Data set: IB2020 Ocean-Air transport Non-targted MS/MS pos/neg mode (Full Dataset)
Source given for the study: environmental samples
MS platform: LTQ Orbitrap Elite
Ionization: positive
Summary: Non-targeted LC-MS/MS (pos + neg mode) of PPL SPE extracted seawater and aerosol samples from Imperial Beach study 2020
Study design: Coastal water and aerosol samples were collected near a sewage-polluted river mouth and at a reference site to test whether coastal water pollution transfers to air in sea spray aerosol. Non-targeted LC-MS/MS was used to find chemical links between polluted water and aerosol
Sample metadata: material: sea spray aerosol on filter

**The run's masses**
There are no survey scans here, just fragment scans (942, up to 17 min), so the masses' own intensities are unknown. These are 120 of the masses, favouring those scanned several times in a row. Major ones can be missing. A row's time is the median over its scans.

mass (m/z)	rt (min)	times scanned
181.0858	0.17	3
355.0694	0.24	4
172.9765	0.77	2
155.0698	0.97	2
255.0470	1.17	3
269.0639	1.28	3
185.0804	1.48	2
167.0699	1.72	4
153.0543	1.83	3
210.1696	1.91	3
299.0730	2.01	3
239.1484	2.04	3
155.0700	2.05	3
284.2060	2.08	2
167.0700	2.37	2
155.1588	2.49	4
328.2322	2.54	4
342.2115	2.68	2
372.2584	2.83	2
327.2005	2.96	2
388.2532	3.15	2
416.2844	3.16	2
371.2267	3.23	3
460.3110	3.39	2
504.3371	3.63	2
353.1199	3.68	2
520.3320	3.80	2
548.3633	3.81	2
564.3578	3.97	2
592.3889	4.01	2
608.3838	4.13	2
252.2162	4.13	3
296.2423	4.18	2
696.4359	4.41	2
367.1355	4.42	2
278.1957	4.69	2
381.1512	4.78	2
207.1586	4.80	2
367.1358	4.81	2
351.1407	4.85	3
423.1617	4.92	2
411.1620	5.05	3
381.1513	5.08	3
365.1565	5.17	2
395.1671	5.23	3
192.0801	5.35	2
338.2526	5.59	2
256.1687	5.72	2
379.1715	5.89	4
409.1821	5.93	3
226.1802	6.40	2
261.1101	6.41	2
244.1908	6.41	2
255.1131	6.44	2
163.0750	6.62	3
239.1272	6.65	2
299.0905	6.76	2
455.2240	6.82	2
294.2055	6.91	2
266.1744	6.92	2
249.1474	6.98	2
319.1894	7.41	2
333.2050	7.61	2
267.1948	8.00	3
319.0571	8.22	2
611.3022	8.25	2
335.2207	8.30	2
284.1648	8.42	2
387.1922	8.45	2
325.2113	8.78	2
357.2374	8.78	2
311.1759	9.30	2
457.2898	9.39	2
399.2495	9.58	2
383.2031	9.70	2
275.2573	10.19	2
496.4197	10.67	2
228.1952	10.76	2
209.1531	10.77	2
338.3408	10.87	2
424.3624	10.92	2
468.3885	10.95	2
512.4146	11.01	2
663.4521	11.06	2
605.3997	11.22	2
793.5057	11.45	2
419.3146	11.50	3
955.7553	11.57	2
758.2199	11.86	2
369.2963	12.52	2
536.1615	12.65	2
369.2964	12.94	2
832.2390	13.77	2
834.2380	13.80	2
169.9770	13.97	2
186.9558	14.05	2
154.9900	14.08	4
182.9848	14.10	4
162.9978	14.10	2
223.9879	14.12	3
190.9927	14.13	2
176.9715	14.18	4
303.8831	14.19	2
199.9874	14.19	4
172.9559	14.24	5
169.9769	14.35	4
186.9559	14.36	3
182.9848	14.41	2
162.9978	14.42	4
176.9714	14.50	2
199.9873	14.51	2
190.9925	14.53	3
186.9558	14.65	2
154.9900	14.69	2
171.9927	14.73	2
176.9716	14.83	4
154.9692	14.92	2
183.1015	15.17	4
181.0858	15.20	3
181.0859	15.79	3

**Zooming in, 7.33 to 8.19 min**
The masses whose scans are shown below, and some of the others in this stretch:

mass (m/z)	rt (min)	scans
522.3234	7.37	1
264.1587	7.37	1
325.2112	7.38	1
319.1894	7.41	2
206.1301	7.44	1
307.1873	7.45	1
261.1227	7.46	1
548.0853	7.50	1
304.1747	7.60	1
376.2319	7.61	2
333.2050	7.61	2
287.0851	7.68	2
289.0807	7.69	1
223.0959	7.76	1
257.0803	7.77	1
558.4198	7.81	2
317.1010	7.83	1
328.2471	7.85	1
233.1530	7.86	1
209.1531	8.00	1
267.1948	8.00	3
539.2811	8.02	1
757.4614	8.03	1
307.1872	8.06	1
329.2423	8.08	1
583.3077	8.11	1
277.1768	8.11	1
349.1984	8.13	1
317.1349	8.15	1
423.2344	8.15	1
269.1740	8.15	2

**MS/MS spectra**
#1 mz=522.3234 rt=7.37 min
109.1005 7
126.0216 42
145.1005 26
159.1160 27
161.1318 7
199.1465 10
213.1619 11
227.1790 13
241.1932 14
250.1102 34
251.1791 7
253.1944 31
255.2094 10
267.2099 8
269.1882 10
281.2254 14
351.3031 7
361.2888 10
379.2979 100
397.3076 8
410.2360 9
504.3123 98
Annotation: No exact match. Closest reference: Taurocholic acid, CC(CCC(=O)NCCS(=O)(=O)O)C1CCC2C3C(O)CC4CC(O)CCC4(C)C3CC(O)C12C ([M+H-2H2O]+ 480.2778), shifted by +42.0470 (+C3H6). Ion formula C29H48NO5S+. The formula is firmer than the structure.
Annotated peaks:
- m/z 109.1005 C8H13+
- m/z 126.0216 C2H8NO3S+
- m/z 145.1005 C11H13+
- m/z 159.1160 C12H15+
- m/z 161.1318 C12H17+
- m/z 199.1465 C15H19+
- m/z 227.1790 C17H23+
- m/z 241.1932 C18H25+
- m/z 250.1102 C10H20NO4S+
- m/z 251.1791 C19H23+
- m/z 253.1944 C19H25+
- m/z 255.2094 C19H27+
- m/z 267.2099 C20H27+
- m/z 269.1882 C19H25O+
- m/z 379.2979 C27H39O+
- m/z 504.3123 C29H46NO4S+ (loss of H2O)

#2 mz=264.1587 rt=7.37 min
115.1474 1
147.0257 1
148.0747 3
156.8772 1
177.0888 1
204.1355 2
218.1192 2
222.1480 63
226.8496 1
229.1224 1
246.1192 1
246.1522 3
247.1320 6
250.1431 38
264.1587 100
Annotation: Likely formula C15H21NO3 ([M+H]+, ion C15H22NO3+). Estimated probability 0.89.
Annotated peaks:
- m/z 148.0747 C9H10NO+
- m/z 222.1480 C13H20NO2+ (loss of C2H2O)
- m/z 247.1320 C15H19O3+ (loss of NH3)
- m/z 250.1431 C14H20NO3+ (loss of CH2)
- m/z 264.1587 precursor

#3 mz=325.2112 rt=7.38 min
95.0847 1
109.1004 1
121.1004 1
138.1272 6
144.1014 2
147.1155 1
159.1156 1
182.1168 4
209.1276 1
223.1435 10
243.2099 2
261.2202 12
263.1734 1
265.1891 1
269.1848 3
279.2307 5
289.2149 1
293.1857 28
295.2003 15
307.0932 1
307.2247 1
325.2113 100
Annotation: Likely formula C17H28N2O4 ([M+H]+, ion C17H29N2O4+). Estimated probability 0.83.
Annotated peaks:
- m/z 138.1272 C9H16N+
- m/z 144.1014 C7H14NO2+
- m/z 159.1156 C12H15+
- m/z 182.1168 C10H16NO2+
- m/z 209.1276 C11H17N2O2+
- m/z 223.1435 C12H19N2O2+
- m/z 263.1734 C15H23N2O2+ (loss of C2H6O2)
- m/z 269.1848 C14H25N2O3+ (loss of C3H4O)
- m/z 293.1857 C16H25N2O3+ (loss of CH4O)
- m/z 295.2003 C16H27N2O3+ (loss of CH2O)
- m/z 325.2113 precursor

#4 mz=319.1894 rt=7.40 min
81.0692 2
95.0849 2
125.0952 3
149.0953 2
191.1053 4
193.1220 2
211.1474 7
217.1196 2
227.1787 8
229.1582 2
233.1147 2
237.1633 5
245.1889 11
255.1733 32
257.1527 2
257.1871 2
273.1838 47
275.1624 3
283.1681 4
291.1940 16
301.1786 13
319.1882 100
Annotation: The ion is C19H27O4+. Estimated probability 1.00.
Annotated peaks:
- m/z 81.0692 C6H9+
- m/z 95.0849 C7H11+
- m/z 125.0952 C8H13O+
- m/z 149.0953 C10H13O+
- m/z 191.1053 C12H15O2+
- m/z 193.1220 C12H17O2+
- m/z 211.1474 C16H19+
- m/z 227.1787 C17H23+ (loss of C2H4O4)
- m/z 229.1582 C16H21O+ (loss of C3H6O3)
- m/z 237.1633 C18H21+
- m/z 245.1889 C17H25O+ (loss of C2H2O3)
- m/z 255.1733 C18H23O+ (loss of CH2O2 + H2O)
- m/z 257.1527 C17H21O2+ (loss of C2H6O2)
- m/z 273.1838 C18H25O2+ (loss of CH2O2)
- m/z 275.1624 C17H23O3+ (loss of C2H4O)
- m/z 283.1681 C19H23O2+ (loss of 2 H2O)
- m/z 291.1940 C18H27O3+ (loss of CO)
- m/z 301.1786 C19H25O3+ (loss of H2O)
- m/z 319.1882 precursor

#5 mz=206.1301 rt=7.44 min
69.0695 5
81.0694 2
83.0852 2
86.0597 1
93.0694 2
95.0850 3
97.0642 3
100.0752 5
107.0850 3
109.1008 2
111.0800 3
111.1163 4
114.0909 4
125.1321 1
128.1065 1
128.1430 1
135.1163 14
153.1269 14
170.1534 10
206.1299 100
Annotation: Tentative composition C10H21ClNO+. Estimated probability 0.80.
Annotated peaks:
- m/z 69.0695 C5H9+
- m/z 81.0694 C6H9+
- m/z 83.0852 C6H11+
- m/z 86.0597 C4H8NO+
- m/z 93.0694 C7H9+
- m/z 95.0850 C7H11+
- m/z 97.0642 C6H9O+
- m/z 100.0752 C5H10NO+
- m/z 107.0850 C8H11+
- m/z 109.1008 C8H13+
- m/z 111.0800 C7H11O+
- m/z 111.1163 C8H15+ (loss of C2H6ClNO)
- m/z 114.0909 C6H12NO+ (loss of C4H9Cl)
- m/z 128.1065 C7H14NO+ (loss of C3H7Cl)
- m/z 128.1430 C8H18N+ (loss of C2H3ClO)
- m/z 170.1534 C10H20NO+ (loss of HCl)
- m/z 206.1299 precursor

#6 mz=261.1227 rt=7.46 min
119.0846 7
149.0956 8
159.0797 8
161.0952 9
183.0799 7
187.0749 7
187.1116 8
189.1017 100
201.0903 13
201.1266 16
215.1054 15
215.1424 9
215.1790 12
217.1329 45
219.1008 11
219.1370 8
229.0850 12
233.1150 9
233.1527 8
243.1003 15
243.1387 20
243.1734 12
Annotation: Tentative composition C14H17N2O3+. Estimated probability 0.57.
Annotated peaks:
- m/z 119.0846 C9H11+
- m/z 149.0956 C10H13O+
- m/z 159.0797 C11H11O+
- m/z 161.0952 C11H13O+
- m/z 183.0799 C13H11O+ (loss of CH6N2O2)
- m/z 187.0749 C12H11O2+ (loss of C2H6N2O)
- m/z 187.1116 C13H15O+ (loss of CH2N2O2)
- m/z 189.1017 C11H13N2O+ (loss of C3H4O2)
- m/z 201.0903 C13H13O2+ (loss of CH4N2O)
- m/z 217.1329 C13H17N2O+ (loss of CO2)
- m/z 219.1008 C13H15O3+ (loss of CH2N2)

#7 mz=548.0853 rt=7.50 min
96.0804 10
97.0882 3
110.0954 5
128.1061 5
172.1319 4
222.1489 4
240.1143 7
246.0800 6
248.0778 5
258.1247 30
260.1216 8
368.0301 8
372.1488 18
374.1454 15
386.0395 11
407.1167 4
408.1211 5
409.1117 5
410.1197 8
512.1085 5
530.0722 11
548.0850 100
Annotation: Mass differences fit HCl to 512.1085. Fragments with one fitting formula: 128.1061 C7H14NO+, 96.0804 C6H10N+.

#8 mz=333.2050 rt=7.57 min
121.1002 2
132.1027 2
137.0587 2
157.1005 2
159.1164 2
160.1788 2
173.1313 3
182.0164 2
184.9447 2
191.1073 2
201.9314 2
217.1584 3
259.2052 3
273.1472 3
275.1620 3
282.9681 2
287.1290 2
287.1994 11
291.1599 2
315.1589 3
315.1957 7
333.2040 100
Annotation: Likely formula C20H28O4 ([M+H]+, ion C20H29O4+). Estimated probability 0.79.
Annotated peaks:
- m/z 121.1002 C9H13+
- m/z 137.0587 C8H9O2+
- m/z 157.1005 C12H13+
- m/z 159.1164 C12H15+
- m/z 173.1313 C13H17+
- m/z 217.1584 C15H21O+
- m/z 259.2052 C18H27O+ (loss of C2H2O3)
- m/z 273.1472 C17H21O3+ (loss of C3H8O)
- m/z 287.1994 C19H27O2+ (loss of CH2O2)
- m/z 333.2040 precursor

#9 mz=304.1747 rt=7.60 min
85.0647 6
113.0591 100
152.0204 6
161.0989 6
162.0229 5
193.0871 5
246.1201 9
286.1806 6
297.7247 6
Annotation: Tentative composition C14H26NO6+. Estimated probability 0.63.
Annotated peaks:
- m/z 85.0647 C5H9O+
- m/z 113.0591 C6H9O2+

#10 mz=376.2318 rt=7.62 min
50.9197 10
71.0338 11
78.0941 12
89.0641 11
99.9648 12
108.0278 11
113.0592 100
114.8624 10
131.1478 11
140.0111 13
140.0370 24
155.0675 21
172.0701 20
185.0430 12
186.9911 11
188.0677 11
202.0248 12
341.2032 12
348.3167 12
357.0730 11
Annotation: Tentative composition C18H34NO7+. Another ion of the same compound would help confirm this.

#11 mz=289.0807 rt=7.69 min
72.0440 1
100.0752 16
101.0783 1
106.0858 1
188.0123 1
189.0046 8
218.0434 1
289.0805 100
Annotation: Tentative formulas, best first: C14H13N2O5+ 0.83. The first would be C14H12N2O5 as [M+H]+. Under C14H13N2O5+: assigned ions: 218.0434 C11H8NO4+, 72.0440 C3H6NO+.

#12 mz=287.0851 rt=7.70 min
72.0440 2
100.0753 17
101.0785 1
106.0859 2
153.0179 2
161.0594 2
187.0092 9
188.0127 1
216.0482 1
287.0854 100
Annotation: Fragments with one fitting formula: 106.0859 C4H12NO2+, 100.0753 C5H10NO+, 72.0440 C3H6NO+.

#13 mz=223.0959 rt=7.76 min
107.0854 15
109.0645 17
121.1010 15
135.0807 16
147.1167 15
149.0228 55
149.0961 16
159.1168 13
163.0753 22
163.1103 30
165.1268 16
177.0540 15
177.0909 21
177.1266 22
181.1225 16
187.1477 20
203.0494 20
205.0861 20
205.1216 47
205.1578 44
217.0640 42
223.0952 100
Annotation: Likely formula C12H14O4 ([M+H]+, ion C12H15O4+). Estimated probability 0.93.
Annotated peaks:
- m/z 107.0854 C8H11+
- m/z 109.0645 C7H9O+
- m/z 121.1010 C9H13+
- m/z 135.0807 C9H11O+ (loss of C3H4O3)
- m/z 149.0228 C8H5O3+ (loss of C4H10O)
- m/z 149.0961 C10H13O+ (loss of C2H2O3)
- m/z 163.0753 C10H11O2+ (loss of C2H4O2)
- m/z 177.0540 C10H9O3+ (loss of C2H6O)
- m/z 177.0909 C11H13O2+ (loss of CH2O2)
- m/z 205.0861 C12H13O3+ (loss of H2O)
- m/z 223.0952 precursor
Structure candidates for C12H14O4 [M+H]+, most likely first:
- Diethyl phthalate, CCOC(=O)c1ccccc1C(=O)OCC 8%
- Monobutyl phthalate, CCCCOC(=O)c1ccccc1C(=O)O 5%
- something else 87%

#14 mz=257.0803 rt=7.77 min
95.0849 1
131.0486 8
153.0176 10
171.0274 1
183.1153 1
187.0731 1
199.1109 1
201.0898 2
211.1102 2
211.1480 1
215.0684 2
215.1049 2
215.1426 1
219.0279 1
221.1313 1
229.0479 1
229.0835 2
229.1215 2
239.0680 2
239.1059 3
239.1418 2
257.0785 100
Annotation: Likely formula C15H12O4 ([M+H]+, ion C15H13O4+).

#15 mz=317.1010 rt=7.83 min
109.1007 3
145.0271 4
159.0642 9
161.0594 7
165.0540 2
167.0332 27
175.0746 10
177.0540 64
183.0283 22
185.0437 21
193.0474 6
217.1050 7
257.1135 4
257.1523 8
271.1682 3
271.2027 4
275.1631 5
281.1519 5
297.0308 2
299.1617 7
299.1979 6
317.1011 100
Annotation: Likely formula C17H16O6 ([M+H]+, ion C17H17O6+). Estimated probability 0.98.
Annotated peaks:
- m/z 145.0271 C9H5O2+
- m/z 159.0642 C7H11O4+
- m/z 161.0594 C10H9O2+
- m/z 167.0332 C8H7O4+
- m/z 175.0746 C11H11O2+
- m/z 177.0540 C10H9O3+
- m/z 183.0283 C8H7O5+
- m/z 185.0437 C8H9O5+
- m/z 317.1011 precursor

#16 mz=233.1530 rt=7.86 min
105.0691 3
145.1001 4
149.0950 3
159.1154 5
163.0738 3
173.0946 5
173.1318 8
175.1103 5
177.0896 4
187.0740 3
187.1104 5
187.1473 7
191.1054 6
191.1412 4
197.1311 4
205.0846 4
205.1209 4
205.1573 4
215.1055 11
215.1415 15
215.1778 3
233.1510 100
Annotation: Mass differences fit H2O to 215.1415, C3H6 to 191.1054, CH2O2 to 187.1473, C2H4O2 to 173.1318. Fragments with one fitting formula: 173.1318 C13H17+, 105.0691 C8H9+.

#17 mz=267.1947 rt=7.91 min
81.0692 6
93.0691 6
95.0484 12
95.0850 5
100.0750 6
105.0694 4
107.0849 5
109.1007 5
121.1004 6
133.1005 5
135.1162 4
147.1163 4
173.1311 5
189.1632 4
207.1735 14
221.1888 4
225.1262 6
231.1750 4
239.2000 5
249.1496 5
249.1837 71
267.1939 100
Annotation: The ion is C16H27O3+. Estimated probability 1.00.
Annotated peaks:
- m/z 81.0692 C6H9+
- m/z 93.0691 C7H9+
- m/z 95.0484 C6H7O+
- m/z 95.0850 C7H11+
- m/z 105.0694 C8H9+
- m/z 107.0849 C8H11+
- m/z 109.1007 C8H13+
- m/z 121.1004 C9H13+
- m/z 133.1005 C10H13+
- m/z 135.1162 C10H15+
- m/z 147.1163 C11H15+
- m/z 173.1311 C13H17+
- m/z 189.1632 C14H21+ (loss of C2H6O3)
- m/z 207.1735 C14H23O+ (loss of C2H4O2)
- m/z 221.1888 C15H25O+ (loss of CH2O2)
- m/z 239.2000 C15H27O2+ (loss of CO)
- m/z 249.1837 C16H25O2+ (loss of H2O)
- m/z 267.1939 precursor

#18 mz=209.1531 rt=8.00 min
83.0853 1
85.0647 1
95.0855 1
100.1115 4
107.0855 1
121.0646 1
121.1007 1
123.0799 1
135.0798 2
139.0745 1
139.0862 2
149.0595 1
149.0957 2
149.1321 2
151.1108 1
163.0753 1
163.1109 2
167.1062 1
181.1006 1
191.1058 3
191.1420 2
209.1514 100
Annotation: Tentative composition C13H21O2+. Estimated probability 0.81.
Annotated peaks:
- m/z 83.0853 C6H11+
- m/z 85.0647 C5H9O+
- m/z 95.0855 C7H11+
- m/z 107.0855 C8H11+
- m/z 121.0646 C8H9O+ (loss of C5H12O)
- m/z 121.1007 C9H13+ (loss of C4H8O2)
- m/z 123.0799 C8H11O+ (loss of C5H10O)
- m/z 135.0798 C9H11O+ (loss of C4H10O)
- m/z 139.0745 C8H11O2+ (loss of C5H10)
- m/z 149.0957 C10H13O+ (loss of C3H8O)
- m/z 149.1321 C11H17+ (loss of C2H4O2)
- m/z 151.1108 C10H15O+ (loss of C3H6O)
- m/z 163.1109 C11H15O+ (loss of C2H6O)
- m/z 167.1062 C10H15O2+ (loss of C3H6)
- m/z 191.1420 C13H19O+ (loss of H2O)
- m/z 209.1514 precursor

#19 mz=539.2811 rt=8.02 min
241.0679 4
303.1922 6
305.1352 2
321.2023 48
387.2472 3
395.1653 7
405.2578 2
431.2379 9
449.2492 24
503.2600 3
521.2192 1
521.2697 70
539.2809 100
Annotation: Likely formula C26H44O10 ([M+Na]+, ion C26H44NaO10+). Estimated probability 0.99.
Annotated peaks:
- m/z 241.0679 C9H14NaO6+
- m/z 303.1922 C17H28NaO3+
- m/z 321.2023 C17H30NaO4+
- m/z 395.1653 C18H28NaO8+
- m/z 431.2379 C23H36NaO6+
- m/z 449.2492 C23H38NaO7+ (loss of C3H6O3)
- m/z 521.2697 C26H42NaO9+ (loss of H2O)
- m/z 539.2809 precursor

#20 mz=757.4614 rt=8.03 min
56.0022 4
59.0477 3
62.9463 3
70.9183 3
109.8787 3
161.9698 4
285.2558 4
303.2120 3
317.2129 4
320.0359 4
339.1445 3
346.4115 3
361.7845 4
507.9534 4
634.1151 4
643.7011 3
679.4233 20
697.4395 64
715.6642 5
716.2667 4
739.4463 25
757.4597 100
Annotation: Tentative composition C42H65N2O10+. Estimated probability 0.87.
Annotated peaks:
- m/z 285.2558 C21H33+
- m/z 697.4395 C40H61N2O8+ (loss of C2H4O2)
- m/z 757.4597 precursor
Structure candidates for C42H64N2O10 [M+H]+, most likely first:
- CNCCNCC1(O)C2OC(=O)C=C2C2C(CC3(O)C2(C)CCC2C3(O)CC3CC(C(C)C4CCCC4)CCC4C(O)CCC2(C=O)C34OC(C)=O)C1O (in silico) 5%
- CNCCNCC1(O)C2OC(=O)C=C2C2C(CC3(OC(C)=O)C2(C)CCC2C3(O)CC3CC(C(C)C4CCCC4)CCC4C(O)CCC2(C=O)C34O)C1O (in silico) 3%
- CNCCNCC1(O)C2OC(=O)C=C2C2C(CC3(O)C2(C)CCC2C3(O)CC3CC(C(C)C4CCCC4)CCC4C(OC(C)=O)CCC2(C=O)C34O)C1O (in silico) 3%
- something else 89%

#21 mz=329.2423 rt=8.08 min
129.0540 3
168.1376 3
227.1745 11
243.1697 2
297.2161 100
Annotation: The ion is C17H33N2O4+. Estimated probability 0.99.
Annotated peaks:
- m/z 227.1745 C12H23N2O2+
- m/z 297.2161 C16H29N2O3+ (loss of CH4O)

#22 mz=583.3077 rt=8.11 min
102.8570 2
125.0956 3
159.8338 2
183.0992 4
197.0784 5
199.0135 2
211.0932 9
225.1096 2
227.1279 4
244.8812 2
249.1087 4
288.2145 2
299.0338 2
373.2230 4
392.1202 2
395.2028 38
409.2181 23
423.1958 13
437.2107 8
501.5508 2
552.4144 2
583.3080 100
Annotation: Tentative composition C28H48NaO11+.
Annotated peaks:
- m/z 125.0956 C8H13O+
- m/z 183.0992 C8H16NaO3+
- m/z 197.0784 C8H14NaO4+
- m/z 211.0932 C9H16NaO4+
- m/z 225.1096 C10H18NaO4+
- m/z 249.1087 C12H18NaO4+
- m/z 395.2028 C19H32NaO7+
- m/z 409.2181 C20H34NaO7+
- m/z 583.3080 precursor

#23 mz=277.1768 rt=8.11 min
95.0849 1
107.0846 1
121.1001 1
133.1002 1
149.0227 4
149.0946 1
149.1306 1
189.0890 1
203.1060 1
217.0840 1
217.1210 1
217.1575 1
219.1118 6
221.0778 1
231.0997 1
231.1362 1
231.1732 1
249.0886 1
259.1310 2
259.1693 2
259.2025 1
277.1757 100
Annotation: The ion is C15H26NaO3+. Another ion of the same compound would help confirm this.

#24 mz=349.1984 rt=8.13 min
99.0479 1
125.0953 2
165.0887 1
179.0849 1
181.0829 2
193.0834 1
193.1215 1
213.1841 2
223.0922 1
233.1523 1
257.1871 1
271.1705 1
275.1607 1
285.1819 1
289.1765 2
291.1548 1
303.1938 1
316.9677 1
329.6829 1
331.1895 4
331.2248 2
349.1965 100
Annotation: Mass differences fit CH2O2 to 303.1938, C2H4O2 to 289.1765, CH2O2 + H2O to 285.1819. Fragments with one fitting formula: 125.0953 C8H13O+.

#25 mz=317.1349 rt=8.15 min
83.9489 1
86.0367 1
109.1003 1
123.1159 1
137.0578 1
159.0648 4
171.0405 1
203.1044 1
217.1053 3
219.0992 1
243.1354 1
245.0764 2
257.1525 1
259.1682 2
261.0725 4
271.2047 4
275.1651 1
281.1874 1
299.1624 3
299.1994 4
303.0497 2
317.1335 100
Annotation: Tentative composition C16H22NaO5+. This spectrum alone may not be enough to confirm it.

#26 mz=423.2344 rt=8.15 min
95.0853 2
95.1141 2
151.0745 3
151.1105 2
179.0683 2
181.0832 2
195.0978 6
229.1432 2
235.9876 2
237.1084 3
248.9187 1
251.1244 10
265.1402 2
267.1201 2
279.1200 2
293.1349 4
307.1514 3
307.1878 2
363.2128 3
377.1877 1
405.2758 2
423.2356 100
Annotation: Tentative composition C21H36NaO7+. Estimated probability 0.83.
Annotated peaks:
- m/z 95.0853 C7H11+
- m/z 151.0745 C9H11O2+
- m/z 151.1105 C10H15O+
- m/z 181.0832 C8H14NaO3+
- m/z 195.0978 C9H16NaO3+
- m/z 229.1432 C12H21O4+
- m/z 237.1084 C11H18NaO4+
- m/z 251.1244 C12H20NaO4+
- m/z 265.1402 C13H22NaO4+
- m/z 267.1201 C12H20NaO5+
- m/z 279.1200 C13H20NaO5+
- m/z 293.1349 C14H22NaO5+
- m/z 363.2128 C19H32NaO5+ (loss of C2H4O2)
- m/z 423.2356 precursor

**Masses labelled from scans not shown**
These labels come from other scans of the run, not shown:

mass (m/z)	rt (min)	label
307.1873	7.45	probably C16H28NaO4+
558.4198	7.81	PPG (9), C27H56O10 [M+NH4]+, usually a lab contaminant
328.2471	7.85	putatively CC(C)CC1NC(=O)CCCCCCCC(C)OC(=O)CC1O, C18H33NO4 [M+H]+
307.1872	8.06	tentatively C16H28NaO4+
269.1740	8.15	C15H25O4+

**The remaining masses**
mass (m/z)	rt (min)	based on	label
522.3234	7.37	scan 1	C29H48NO5S+
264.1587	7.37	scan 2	probably C15H21NO3 [M+H]+
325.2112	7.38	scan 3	probably C17H28N2O4 [M+H]+
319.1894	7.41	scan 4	C19H27O4+
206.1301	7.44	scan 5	tentatively C10H21ClNO+
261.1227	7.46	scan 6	tentatively C14H17N2O3+
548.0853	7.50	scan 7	unlabelled
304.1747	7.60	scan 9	tentatively C14H26NO6+
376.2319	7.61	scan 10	tentatively C18H34NO7+
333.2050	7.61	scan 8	probably C20H28O4 [M+H]+
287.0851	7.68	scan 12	unlabelled
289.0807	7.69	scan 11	unlabelled
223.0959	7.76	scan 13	probably C12H14O4 [M+H]+
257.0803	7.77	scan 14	probably C15H12O4 [M+H]+
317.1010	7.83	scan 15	probably C17H16O6 [M+H]+
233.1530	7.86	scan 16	unlabelled
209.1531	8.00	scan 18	tentatively C13H21O2+
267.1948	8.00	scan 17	C16H27O3+
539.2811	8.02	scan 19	probably C26H44O10 [M+Na]+
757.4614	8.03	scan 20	tentatively C42H65N2O10+
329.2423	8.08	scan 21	C17H33N2O4+
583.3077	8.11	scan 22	tentatively C28H48NaO11+
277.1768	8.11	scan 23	probably C15H26NaO3+
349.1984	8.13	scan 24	unlabelled
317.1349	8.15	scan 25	tentatively C16H22NaO5+
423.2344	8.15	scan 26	tentatively C21H36NaO7+